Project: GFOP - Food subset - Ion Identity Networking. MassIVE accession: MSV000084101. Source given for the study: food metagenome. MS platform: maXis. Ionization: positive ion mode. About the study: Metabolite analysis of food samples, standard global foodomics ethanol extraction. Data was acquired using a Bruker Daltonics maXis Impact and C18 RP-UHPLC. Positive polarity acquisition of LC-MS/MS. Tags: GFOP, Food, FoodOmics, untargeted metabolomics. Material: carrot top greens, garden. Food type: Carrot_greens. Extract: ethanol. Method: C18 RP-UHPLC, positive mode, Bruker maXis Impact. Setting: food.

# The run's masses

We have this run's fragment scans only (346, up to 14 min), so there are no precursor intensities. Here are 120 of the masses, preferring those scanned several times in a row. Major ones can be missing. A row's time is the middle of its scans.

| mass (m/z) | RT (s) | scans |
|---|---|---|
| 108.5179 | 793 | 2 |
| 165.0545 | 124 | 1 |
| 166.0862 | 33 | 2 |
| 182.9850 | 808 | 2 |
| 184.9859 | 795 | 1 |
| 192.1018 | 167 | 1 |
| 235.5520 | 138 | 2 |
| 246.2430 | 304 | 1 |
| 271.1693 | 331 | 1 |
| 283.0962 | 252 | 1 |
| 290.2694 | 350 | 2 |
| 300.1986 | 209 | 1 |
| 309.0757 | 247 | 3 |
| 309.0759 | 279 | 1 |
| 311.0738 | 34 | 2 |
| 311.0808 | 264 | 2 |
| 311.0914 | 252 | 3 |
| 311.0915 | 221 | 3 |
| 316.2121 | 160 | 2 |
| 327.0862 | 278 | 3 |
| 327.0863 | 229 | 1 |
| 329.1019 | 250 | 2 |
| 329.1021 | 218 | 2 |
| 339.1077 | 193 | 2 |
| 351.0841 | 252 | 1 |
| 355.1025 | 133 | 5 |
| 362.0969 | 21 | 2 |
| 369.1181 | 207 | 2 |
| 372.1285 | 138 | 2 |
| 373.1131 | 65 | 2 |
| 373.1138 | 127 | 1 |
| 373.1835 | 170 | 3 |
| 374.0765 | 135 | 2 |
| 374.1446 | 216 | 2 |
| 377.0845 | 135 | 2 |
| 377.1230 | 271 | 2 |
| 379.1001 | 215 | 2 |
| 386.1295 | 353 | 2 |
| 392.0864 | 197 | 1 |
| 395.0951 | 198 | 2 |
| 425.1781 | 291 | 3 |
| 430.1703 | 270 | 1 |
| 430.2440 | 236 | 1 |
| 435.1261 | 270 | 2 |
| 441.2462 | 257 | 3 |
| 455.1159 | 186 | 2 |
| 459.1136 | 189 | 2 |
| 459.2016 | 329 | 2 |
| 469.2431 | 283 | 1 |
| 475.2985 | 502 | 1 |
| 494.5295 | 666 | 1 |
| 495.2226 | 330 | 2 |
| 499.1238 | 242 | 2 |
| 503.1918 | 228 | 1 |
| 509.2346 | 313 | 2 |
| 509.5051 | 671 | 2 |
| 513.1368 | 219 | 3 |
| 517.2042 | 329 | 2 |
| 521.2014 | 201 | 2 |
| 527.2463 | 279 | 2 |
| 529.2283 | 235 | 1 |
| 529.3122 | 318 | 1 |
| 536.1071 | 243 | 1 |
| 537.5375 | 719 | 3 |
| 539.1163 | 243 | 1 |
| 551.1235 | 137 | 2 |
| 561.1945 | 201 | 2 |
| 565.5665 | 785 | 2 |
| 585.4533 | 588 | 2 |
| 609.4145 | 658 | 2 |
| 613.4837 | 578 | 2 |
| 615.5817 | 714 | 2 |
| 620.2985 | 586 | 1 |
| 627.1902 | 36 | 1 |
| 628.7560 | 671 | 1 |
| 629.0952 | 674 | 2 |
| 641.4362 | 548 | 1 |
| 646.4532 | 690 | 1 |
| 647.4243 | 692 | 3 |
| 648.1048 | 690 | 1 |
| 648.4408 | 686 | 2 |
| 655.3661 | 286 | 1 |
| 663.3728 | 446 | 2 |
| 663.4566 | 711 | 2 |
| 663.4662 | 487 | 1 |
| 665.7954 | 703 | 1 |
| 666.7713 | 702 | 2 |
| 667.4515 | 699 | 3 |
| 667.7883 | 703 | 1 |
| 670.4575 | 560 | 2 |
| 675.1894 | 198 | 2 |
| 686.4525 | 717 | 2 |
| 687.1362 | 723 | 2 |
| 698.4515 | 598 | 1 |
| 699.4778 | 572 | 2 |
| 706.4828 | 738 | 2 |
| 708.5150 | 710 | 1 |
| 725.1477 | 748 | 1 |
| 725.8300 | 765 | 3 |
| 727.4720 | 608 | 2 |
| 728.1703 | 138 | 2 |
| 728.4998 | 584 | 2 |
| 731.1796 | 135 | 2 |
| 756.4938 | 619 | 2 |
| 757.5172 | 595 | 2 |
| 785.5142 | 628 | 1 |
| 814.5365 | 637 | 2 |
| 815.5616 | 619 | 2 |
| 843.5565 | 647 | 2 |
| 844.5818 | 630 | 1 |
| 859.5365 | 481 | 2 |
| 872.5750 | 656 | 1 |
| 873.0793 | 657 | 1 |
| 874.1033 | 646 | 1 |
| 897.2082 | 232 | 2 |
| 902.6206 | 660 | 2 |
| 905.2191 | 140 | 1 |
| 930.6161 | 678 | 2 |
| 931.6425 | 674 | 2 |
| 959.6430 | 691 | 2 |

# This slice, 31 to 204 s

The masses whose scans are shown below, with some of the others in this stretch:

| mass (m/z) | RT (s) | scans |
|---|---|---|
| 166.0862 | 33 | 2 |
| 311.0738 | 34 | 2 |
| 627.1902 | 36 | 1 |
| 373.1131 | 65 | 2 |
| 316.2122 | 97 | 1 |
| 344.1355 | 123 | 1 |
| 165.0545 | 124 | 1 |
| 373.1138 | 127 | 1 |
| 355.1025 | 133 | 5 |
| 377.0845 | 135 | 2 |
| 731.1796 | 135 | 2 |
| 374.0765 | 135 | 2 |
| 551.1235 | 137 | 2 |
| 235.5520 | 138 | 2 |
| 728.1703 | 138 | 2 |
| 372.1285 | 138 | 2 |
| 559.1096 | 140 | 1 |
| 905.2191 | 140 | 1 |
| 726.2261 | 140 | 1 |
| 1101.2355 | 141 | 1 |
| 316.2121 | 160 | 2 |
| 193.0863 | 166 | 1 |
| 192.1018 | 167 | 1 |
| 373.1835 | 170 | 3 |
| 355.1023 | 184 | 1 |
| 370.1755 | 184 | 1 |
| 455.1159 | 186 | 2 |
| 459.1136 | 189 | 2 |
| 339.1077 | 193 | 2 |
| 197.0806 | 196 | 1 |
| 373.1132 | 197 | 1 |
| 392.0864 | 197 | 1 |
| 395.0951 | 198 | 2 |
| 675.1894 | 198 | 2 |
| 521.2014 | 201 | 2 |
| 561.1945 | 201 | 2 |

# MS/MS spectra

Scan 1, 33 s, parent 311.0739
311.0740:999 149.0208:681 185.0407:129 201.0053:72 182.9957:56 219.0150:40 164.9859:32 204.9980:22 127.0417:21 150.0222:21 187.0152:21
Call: Best ion formula, uncertain: C12H16NaO8+. This ion alone may not settle the call.
Peak formulas, by exact mass:
149.0208 = C6H6NaO3+
311.0740 = precursor

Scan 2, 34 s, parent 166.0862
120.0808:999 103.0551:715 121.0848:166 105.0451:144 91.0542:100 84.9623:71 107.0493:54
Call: Tentatively Phenylalanine, NC(Cc1ccccc1)C(=O)O (C9H11NO2, [M+H]+). A better scan would help confirm this.
Possible structures for C9H11NO2 [M+H]+ (probability):
Phenylalanine, NC(Cc1ccccc1)C(=O)O, p=0.61
something else, p=0.39
Peak formulas, by exact mass:
91.0542 = C7H7+
103.0551 = C8H7+
107.0493 = C7H7O+
120.0808 = C8H10N+

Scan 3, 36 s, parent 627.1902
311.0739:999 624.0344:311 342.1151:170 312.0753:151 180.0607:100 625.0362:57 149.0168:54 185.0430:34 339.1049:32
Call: Best ion formula, uncertain: C26H36NaO16+.
Peak formulas, by exact mass:
311.0739 = C12H16NaO8+

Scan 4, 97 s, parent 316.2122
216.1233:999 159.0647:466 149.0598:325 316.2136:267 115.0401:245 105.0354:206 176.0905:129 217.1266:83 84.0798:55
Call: [M+H]+ of C16H29NO5; a weak lead is COC(=O)CCC(=O)OCCN1C(C)(C)CC(O)CC1(C)C or something close to it.
Possible structures for C16H29NO5 [M+H]+ (probability):
COC(=O)CCC(=O)OCCN1C(C)(C)CC(O)CC1(C)C, p=0.41
C=C(CC(=O)OC)OOCCN1C(C)(C)CC(O)CC1(C)C, p=0.07
COC(=O)CCC(=O)OCCN1C(C)(C)CCC(O)C1(C)C, p=0.05
something else, p=0.47
Peak formulas, by exact mass:
84.0798 = C5H10N+
149.0598 = C9H9O2+
159.0647 = C7H11O4+
216.1233 = C10H18NO4+
316.2136 = precursor

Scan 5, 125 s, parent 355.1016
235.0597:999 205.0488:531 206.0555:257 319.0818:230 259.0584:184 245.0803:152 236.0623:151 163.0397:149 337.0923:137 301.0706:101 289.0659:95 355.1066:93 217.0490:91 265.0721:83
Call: [M+H]+ of C16H18O9; a weak lead is Biflorin, Cc1cc(=O)c2c(O)c(C3OC(CO)C(O)C(O)C3O)c(O)cc2o1 or something close to it.
Possible structures for C16H18O9 [M+H]+ (probability):
Biflorin, Cc1cc(=O)c2c(O)c(C3OC(CO)C(O)C(O)C3O)c(O)cc2o1, p=0.37
Isobiflorin, Cc1cc(=O)c2c(O)cc(O)c(C3OC(CO)C(O)C(O)C3O)c2o1, p=0.21
something else, p=0.42
Peak formulas, by exact mass:
163.0397 = C9H7O3+
205.0488 = C11H9O4+
217.0490 = C12H9O4+
235.0597 = C12H11O5+
245.0803 = C14H13O4+
259.0584 = C14H11O5+
301.0706 = C16H13O6+
319.0818 = C16H15O7+
337.0923 = C16H17O8+

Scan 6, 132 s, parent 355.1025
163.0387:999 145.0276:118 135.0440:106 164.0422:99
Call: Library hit: Chlorogenic Acid; C16H18O9; [M+H]+; O=C(C=Cc1ccc(O)c(O)c1)OC1CC(O)(C(=O)O)CC(O)C1O. Alternative with the same formula: Cryptochlorogenic acid (O=C(C=Cc1ccc(O)c(O)c1)OC1C(O)CC(O)(C(=O)O)CC1O).
Peak formulas, by exact mass:
135.0440 = C8H7O2+
145.0276 = C9H5O2+
163.0387 = C9H7O3+

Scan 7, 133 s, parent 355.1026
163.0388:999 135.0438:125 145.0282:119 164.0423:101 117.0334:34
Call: Chlorogenic Acid, C16H18O9, [M+H]+, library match (level 2). SMILES O=C(C=Cc1ccc(O)c(O)c1)OC1CC(O)(C(=O)O)CC(O)C1O The spectrum does not separate it from Cryptochlorogenic acid (O=C(C=Cc1ccc(O)c(O)c1)OC1C(O)CC(O)(C(=O)O)CC1O).
Peak formulas, by exact mass:
117.0334 = C8H5O+
135.0438 = C8H7O2+
145.0282 = C9H5O2+
163.0388 = C9H7O3+

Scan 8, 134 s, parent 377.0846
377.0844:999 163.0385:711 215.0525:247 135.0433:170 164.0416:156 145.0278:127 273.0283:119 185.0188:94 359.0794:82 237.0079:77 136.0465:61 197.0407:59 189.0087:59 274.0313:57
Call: Elutes with scan 6, and together they fit one molecule, C16H18O9, as [M+H]+ there and [M+Na]+ here. Chlorogenic Acid, O=C(C=Cc1ccc(O)c(O)c1)OC1CC(O)(C(=O)O)CC(O)C1O or a close isomer (C16H18O9, [M+Na]+).
Possible structures for C16H18O9 [M+Na]+ (probability):
Chlorogenic Acid, O=C(C=Cc1ccc(O)c(O)c1)OC1CC(O)(C(=O)O)CC(O)C1O, p=0.39
Cryptochlorogenic acid, O=C(C=Cc1ccc(O)c(O)c1)OC1C(O)CC(O)(C(=O)O)CC1O, p=0.13
1-Caffeoylquinic acid, O=C(C=Cc1ccc(O)c(O)c1)OC1(C(=O)O)CC(O)C(O)C(O)C1, p=0.05
something else, p=0.43
Peak formulas, by exact mass:
135.0433 = C8H7O2+
145.0278 = C9H5O2+
163.0385 = C9H7O3+
215.0525 = C7H12NaO6+
377.0844 = precursor

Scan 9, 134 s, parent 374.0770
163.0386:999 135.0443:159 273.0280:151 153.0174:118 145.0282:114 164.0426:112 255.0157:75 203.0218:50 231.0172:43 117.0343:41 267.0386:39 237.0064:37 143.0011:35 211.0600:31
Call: Formula: undetermined. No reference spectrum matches.

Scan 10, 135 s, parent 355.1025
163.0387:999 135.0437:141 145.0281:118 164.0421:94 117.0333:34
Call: [M+H]+ of Chlorogenic Acid (C16H18O9); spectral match. O=C(C=Cc1ccc(O)c(O)c1)OC1CC(O)(C(=O)O)CC(O)C1O Alternative with the same formula: Cryptochlorogenic acid (O=C(C=Cc1ccc(O)c(O)c1)OC1C(O)CC(O)(C(=O)O)CC1O).
Peak formulas, by exact mass:
117.0333 = C8H5O+
135.0437 = C8H7O2+
145.0281 = C9H5O2+
163.0387 = C9H7O3+

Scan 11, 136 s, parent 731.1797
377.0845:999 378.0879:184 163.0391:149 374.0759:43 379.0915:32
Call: Comes out with scan 6, and the two masses fit one molecule, C16H18O9, as [M+H]+ there and [2M+Na]+ here. That would make the ion C32H36NaO18+.
Peak formulas, by exact mass:
163.0391 = C9H7O3+

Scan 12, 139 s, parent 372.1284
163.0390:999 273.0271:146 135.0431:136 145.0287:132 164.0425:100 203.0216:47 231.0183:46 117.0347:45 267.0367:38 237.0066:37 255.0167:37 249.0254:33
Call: Elutes with scan 6, and together they fit one molecule, C16H18O9, as [M+H]+ there and [M+NH4]+ here. So this ion is probably C16H22NO9+.
Possible structures for C16H18O9 [M+NH4]+ (probability):
Chlorogenic Acid, O=C(C=Cc1ccc(O)c(O)c1)OC1CC(O)(C(=O)O)CC(O)C1O, p=0.10
something else, p=0.90
Peak formulas, by exact mass:
135.0431 = C8H7O2+
145.0287 = C9H5O2+
163.0390 = C9H7O3+

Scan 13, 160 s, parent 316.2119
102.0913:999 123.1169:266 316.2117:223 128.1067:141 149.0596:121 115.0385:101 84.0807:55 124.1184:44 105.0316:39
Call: Ion C16H30NO5+, likely [M+H]+ of C16H29NO5; structure open.
Possible structures for C16H29NO5 [M+H]+ (probability):
COC(=O)CCC(=O)OCCN1C(C)(C)CC(O)CC1(C)C, p=0.11
CC1(C)CC(OC(=O)CCCC(=O)O)CC(C)(C)N1CCO (in silico), p=0.03
COC(=O)CCC(=O)OC1CC(C)(C)N(CCO)C(C)(C)C1 (in silico), p=0.03
something else, p=0.83
Peak formulas, by exact mass:
84.0807 = C5H10N+
102.0913 = C5H12NO+
115.0385 = C5H7O3+
123.1169 = C9H15+
128.1067 = C7H14NO+
149.0596 = C9H9O2+
316.2117 = precursor

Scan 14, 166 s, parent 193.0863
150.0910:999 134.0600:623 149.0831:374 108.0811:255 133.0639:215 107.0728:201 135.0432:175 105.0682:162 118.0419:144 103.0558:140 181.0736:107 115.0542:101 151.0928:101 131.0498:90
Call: Ion formula C11H13O3+; adduct and structure open.

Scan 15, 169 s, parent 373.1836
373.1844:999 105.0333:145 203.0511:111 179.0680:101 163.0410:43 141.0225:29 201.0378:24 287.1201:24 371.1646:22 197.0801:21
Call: Ion C16H30NaO8+, likely [M+Na]+ of C16H30O8; structure open. A better scan would help confirm this.
Peak formulas, by exact mass:
105.0333 = C7H5O+
179.0680 = C8H12NaO3+
197.0801 = C10H13O4+
201.0378 = C6H10NaO6+
373.1844 = precursor

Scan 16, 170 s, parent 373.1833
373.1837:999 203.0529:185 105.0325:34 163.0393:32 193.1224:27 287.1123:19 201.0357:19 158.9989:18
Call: Ion C16H30NaO8+, likely [M+Na]+ of C16H30O8; structure open. Class: Fatty Acyls.
Peak formulas, by exact mass:
105.0325 = C7H5O+
163.0393 = C9H7O3+
193.1224 = C12H17O2+
201.0357 = C6H10NaO6+
203.0529 = C6H12NaO6+
373.1837 = precursor

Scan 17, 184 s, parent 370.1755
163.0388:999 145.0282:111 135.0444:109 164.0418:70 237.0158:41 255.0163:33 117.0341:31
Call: Best ion formula, uncertain: C20H24N3O4+.
Peak formulas, by exact mass:
135.0444 = C8H7O2+
145.0282 = C9H5O2+
163.0388 = C9H7O3+

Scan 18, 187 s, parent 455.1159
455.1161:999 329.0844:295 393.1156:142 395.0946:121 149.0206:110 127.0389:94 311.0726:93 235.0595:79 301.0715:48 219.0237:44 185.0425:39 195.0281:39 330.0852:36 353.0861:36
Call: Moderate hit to Licoagroside B, Cc1occc(=O)c1OC1OC(COC(=O)CC(C)(O)CC(=O)O)C(O)C(O)C1O; C18H24O12 as [M+Na]+. The formula is firmer than the structure.
Peak formulas, by exact mass:
127.0389 = C6H7O3+
149.0206 = C6H6NaO3+
185.0425 = C6H10NaO5+
311.0726 = C12H16NaO8+
329.0844 = C12H18NaO9+
393.1156 = C17H22NaO9+
395.0946 = C16H20NaO10+
455.1161 = precursor

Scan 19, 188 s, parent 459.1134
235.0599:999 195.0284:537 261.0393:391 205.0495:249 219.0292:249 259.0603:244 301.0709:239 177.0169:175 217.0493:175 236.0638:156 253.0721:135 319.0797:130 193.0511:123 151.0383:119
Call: Best ion formula, uncertain: C19H23O13+.
Peak formulas, by exact mass:
151.0383 = C8H7O3+
195.0284 = C9H7O5+
205.0495 = C11H9O4+
217.0493 = C12H9O4+
219.0292 = C11H7O5+
235.0599 = C12H11O5+
259.0603 = C14H11O5+
261.0393 = C13H9O6+
301.0709 = C16H13O6+
319.0797 = C16H15O7+

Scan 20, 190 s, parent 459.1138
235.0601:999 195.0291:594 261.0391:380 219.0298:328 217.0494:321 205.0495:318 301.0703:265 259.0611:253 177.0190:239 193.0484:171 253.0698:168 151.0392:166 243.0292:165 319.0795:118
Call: Best ion formula, uncertain: C19H23O13+.
Peak formulas, by exact mass:
151.0392 = C8H7O3+
177.0190 = C9H5O4+
193.0484 = C10H9O4+
195.0291 = C9H7O5+
205.0495 = C11H9O4+
217.0494 = C12H9O4+
219.0298 = C11H7O5+
235.0601 = C12H11O5+
243.0292 = C13H7O5+
253.0698 = C12H13O6+
259.0611 = C14H11O5+
261.0391 = C13H9O6+
301.0703 = C16H13O6+
319.0795 = C16H15O7+

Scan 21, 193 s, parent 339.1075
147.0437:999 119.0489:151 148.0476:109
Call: [M+H]+ of C16H18O8; a weak lead is 4-P-Coumaroylquinic acid, O=C(C=Cc1ccc(O)cc1)OC1C(O)CC(O)(C(=O)O)CC1O or something close to it.
Peak formulas, by exact mass:
119.0489 = C8H7O+
147.0437 = C9H7O2+

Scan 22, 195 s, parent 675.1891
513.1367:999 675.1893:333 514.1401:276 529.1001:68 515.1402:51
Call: Ion C30H36NaO16+, likely [M+Na]+ of C30H36O16; structure open.
Peak formulas, by exact mass:
513.1367 = C24H26NaO11+

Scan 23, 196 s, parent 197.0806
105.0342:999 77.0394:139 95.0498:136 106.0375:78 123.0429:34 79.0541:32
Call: Likely 2,3-dihydroxypropyl benzoate, O=C(OCC(O)CO)c1ccccc1 (C10H12O4, [M+H]+).
Possible structures for C10H12O4 [M+H]+ (probability):
2,3-dihydroxypropyl benzoate, O=C(OCC(O)CO)c1ccccc1, p=0.71
something else, p=0.29
Peak formulas, by exact mass:
77.0394 = C6H5+ phenyl
95.0498 = C6H7O+
105.0342 = C7H5O+ benzoyl

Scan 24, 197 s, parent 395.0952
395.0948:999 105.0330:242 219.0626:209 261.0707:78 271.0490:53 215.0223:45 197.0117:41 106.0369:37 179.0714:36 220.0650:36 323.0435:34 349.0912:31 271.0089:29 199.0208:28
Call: [M+Na]+ of C16H20O10; probably O=C(OCC(O)COC1OC(C(=O)O)C(O)C(O)C1O)c1ccccc1 or a near isomer.
Possible structures for C16H20O10 [M+Na]+ (probability):
O=C(OCC(O)COC1OC(C(=O)O)C(O)C(O)C1O)c1ccccc1, p=0.39
O=C(OCC(CO)OC1OC(C(=O)O)C(O)C(O)C1O)c1ccccc1 (in silico), p=0.05
something else, p=0.56
Peak formulas, by exact mass:
105.0330 = C7H5O+
199.0208 = C6H8NaO6+
219.0626 = C10H12NaO4+
271.0089 = C10H7O9+
395.0948 = precursor

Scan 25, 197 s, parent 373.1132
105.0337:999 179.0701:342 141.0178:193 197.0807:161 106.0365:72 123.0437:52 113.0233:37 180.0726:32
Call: Elutes with scan 24, and together they fit one molecule, C16H20O10, as [M+Na]+ there and [M+H]+ here. From this scan alone: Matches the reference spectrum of 6-(3-benzoyloxy-2-hydroxypropoxy)-3,4,5-trihydroxyoxane-2-carboxylic acid. Formula C16H20O10, ion [M+H]+, structure O=C(OCC(O)COC1OC(C(=O)O)C(O)C(O)C1O)c1ccccc1. Regioisomers cannot be ruled out by MS2.
Peak formulas, by exact mass:
105.0337 = C7H5O+
123.0437 = C7H7O2+
141.0178 = C6H5O4+
179.0701 = C10H11O3+
197.0807 = C10H13O4+

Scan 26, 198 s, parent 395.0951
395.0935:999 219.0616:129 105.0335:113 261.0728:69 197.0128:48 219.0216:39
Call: Best ion formula, uncertain: C16H20NaO10+.
Possible structures for C16H20O10 [M+Na]+ (probability):
O=C(OCC(O)COC1OC(C(=O)O)C(O)C(O)C1O)c1ccccc1, p=0.29
something else, p=0.71
Peak formulas, by exact mass:
105.0335 = C7H5O+
219.0616 = C10H12NaO4+
261.0728 = C12H14NaO5+
395.0935 = precursor

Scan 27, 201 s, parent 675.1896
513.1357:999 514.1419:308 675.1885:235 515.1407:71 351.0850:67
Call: Ion C30H36NaO16+, likely [M+Na]+ of C30H36O16; structure open.
Peak formulas, by exact mass:
513.1357 = C24H26NaO11+
675.1885 = precursor

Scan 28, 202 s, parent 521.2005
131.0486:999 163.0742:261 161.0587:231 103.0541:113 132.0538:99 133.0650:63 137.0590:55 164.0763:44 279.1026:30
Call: Ion formula C26H33O11+; adduct and structure open.
Peak formulas, by exact mass:
103.0541 = C8H7+
131.0486 = C9H7O+
133.0650 = C9H9O+
137.0590 = C8H9O2+
161.0587 = C10H9O2+

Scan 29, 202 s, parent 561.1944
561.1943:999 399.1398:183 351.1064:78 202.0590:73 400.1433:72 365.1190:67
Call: Ion C26H34NaO12+, likely [M+Na]+ of C26H34O12; structure open.
Possible structures for C26H34O12 [M+Na]+ (probability):
Citrusin A, COc1cc(C=CCO)ccc1OC(CO)C(O)c1ccc(OC2OC(CO)C(O)C(O)C2O)c(OC)c1, p=0.45
COc1cc(C(O)C(COC2OC(CO)C(O)C(O)C2O)Oc2ccc(C=CCO)cc2OC)ccc1O, p=0.04
COc1ccc(C=CCO)cc1OC(CO)C(O)c1ccc(OC2OC(CO)C(O)C(O)C2O)c(OC)c1, p=0.03
something else, p=0.48
Peak formulas, by exact mass:
202.0590 = C10H11NaO3+•
365.1190 = C16H22NaO8+
399.1398 = C20H24NaO7+
561.1943 = precursor

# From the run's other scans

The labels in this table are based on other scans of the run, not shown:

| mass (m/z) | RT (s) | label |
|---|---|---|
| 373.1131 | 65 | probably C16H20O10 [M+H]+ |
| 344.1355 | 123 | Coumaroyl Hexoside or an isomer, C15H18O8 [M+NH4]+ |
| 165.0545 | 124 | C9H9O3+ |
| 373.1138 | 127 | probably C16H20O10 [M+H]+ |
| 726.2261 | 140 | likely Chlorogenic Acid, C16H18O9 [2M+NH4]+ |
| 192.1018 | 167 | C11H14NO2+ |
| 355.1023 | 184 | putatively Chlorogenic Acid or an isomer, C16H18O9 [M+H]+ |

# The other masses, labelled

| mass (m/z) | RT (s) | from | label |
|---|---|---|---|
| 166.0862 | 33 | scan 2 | tentatively Phenylalanine, C9H11NO2 [M+H]+ |
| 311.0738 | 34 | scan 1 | tentatively C12H16NaO8+ |
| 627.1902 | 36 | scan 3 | tentatively C26H36NaO16+ |
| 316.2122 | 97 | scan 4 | tentatively COC(=O)CCC(=O)OCCN1C(C)(C)CC(O)CC1(C)C or an isomer, C16H29NO5 [M+H]+, usually a lab contaminant |
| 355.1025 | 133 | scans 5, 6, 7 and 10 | putatively Chlorogenic Acid or an isomer, C16H18O9 [M+H]+ |
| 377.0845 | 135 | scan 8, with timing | probably [M+Na]+ of the molecule that gives 355.1025 (putatively Chlorogenic Acid or an isomer) |
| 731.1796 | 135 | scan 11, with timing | probably [2M+Na]+ of the molecule that gives 355.1025 (putatively Chlorogenic Acid or an isomer) |
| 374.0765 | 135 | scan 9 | unassigned |
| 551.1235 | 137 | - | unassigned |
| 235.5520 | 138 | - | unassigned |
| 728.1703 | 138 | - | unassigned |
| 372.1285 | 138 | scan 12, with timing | probably [M+NH4]+ of the molecule that gives 355.1025 (putatively Chlorogenic Acid or an isomer) |
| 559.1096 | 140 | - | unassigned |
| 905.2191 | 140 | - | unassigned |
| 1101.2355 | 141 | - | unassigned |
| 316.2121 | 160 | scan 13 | probably C16H29NO5 [M+H]+ |
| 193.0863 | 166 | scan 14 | probably C11H13O3+ |
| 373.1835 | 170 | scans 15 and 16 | probably C16H30O8 [M+Na]+ |
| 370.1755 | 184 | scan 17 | tentatively C20H24N3O4+ |
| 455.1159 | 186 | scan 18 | tentatively Licoagroside B or an isomer, C18H24O12 [M+Na]+ |
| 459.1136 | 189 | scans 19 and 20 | tentatively C19H23O13+ |
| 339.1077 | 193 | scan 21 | tentatively 4-P-Coumaroylquinic acid or an isomer, C16H18O8 [M+H]+ |
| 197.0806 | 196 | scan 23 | likely 2,3-dihydroxypropyl benzoate, C10H12O4 [M+H]+ |
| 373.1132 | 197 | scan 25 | putatively 6-(3-benzoyloxy-2-hydroxypropoxy)-3,4,5-trihydroxyoxane-2-carboxylic acid or an isomer, C16H20O10 [M+H]+ |
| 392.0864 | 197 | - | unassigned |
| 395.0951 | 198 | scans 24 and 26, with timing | likely O=C(OCC(O)COC1OC(C(=O)O)C(O)C(O)C1O)c1ccccc1 or an isomer, C16H20O10 [M+Na]+, though it may just be [M+Na]+ of the molecule that gives 373.1132 (C16H20O10) |
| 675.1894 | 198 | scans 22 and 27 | probably C30H36O16 [M+Na]+ |
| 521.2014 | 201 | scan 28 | C26H33O11+ |
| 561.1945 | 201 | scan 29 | probably C26H34O12 [M+Na]+ |

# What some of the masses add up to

- At 133 s, 4 masses probably come from one molecule, putatively Chlorogenic Acid or an isomer (C16H18O9): 355.1025 [M+H]+, 377.0845 [M+Na]+, 372.1285 [M+NH4]+ and 731.1796 [2M+Na]+.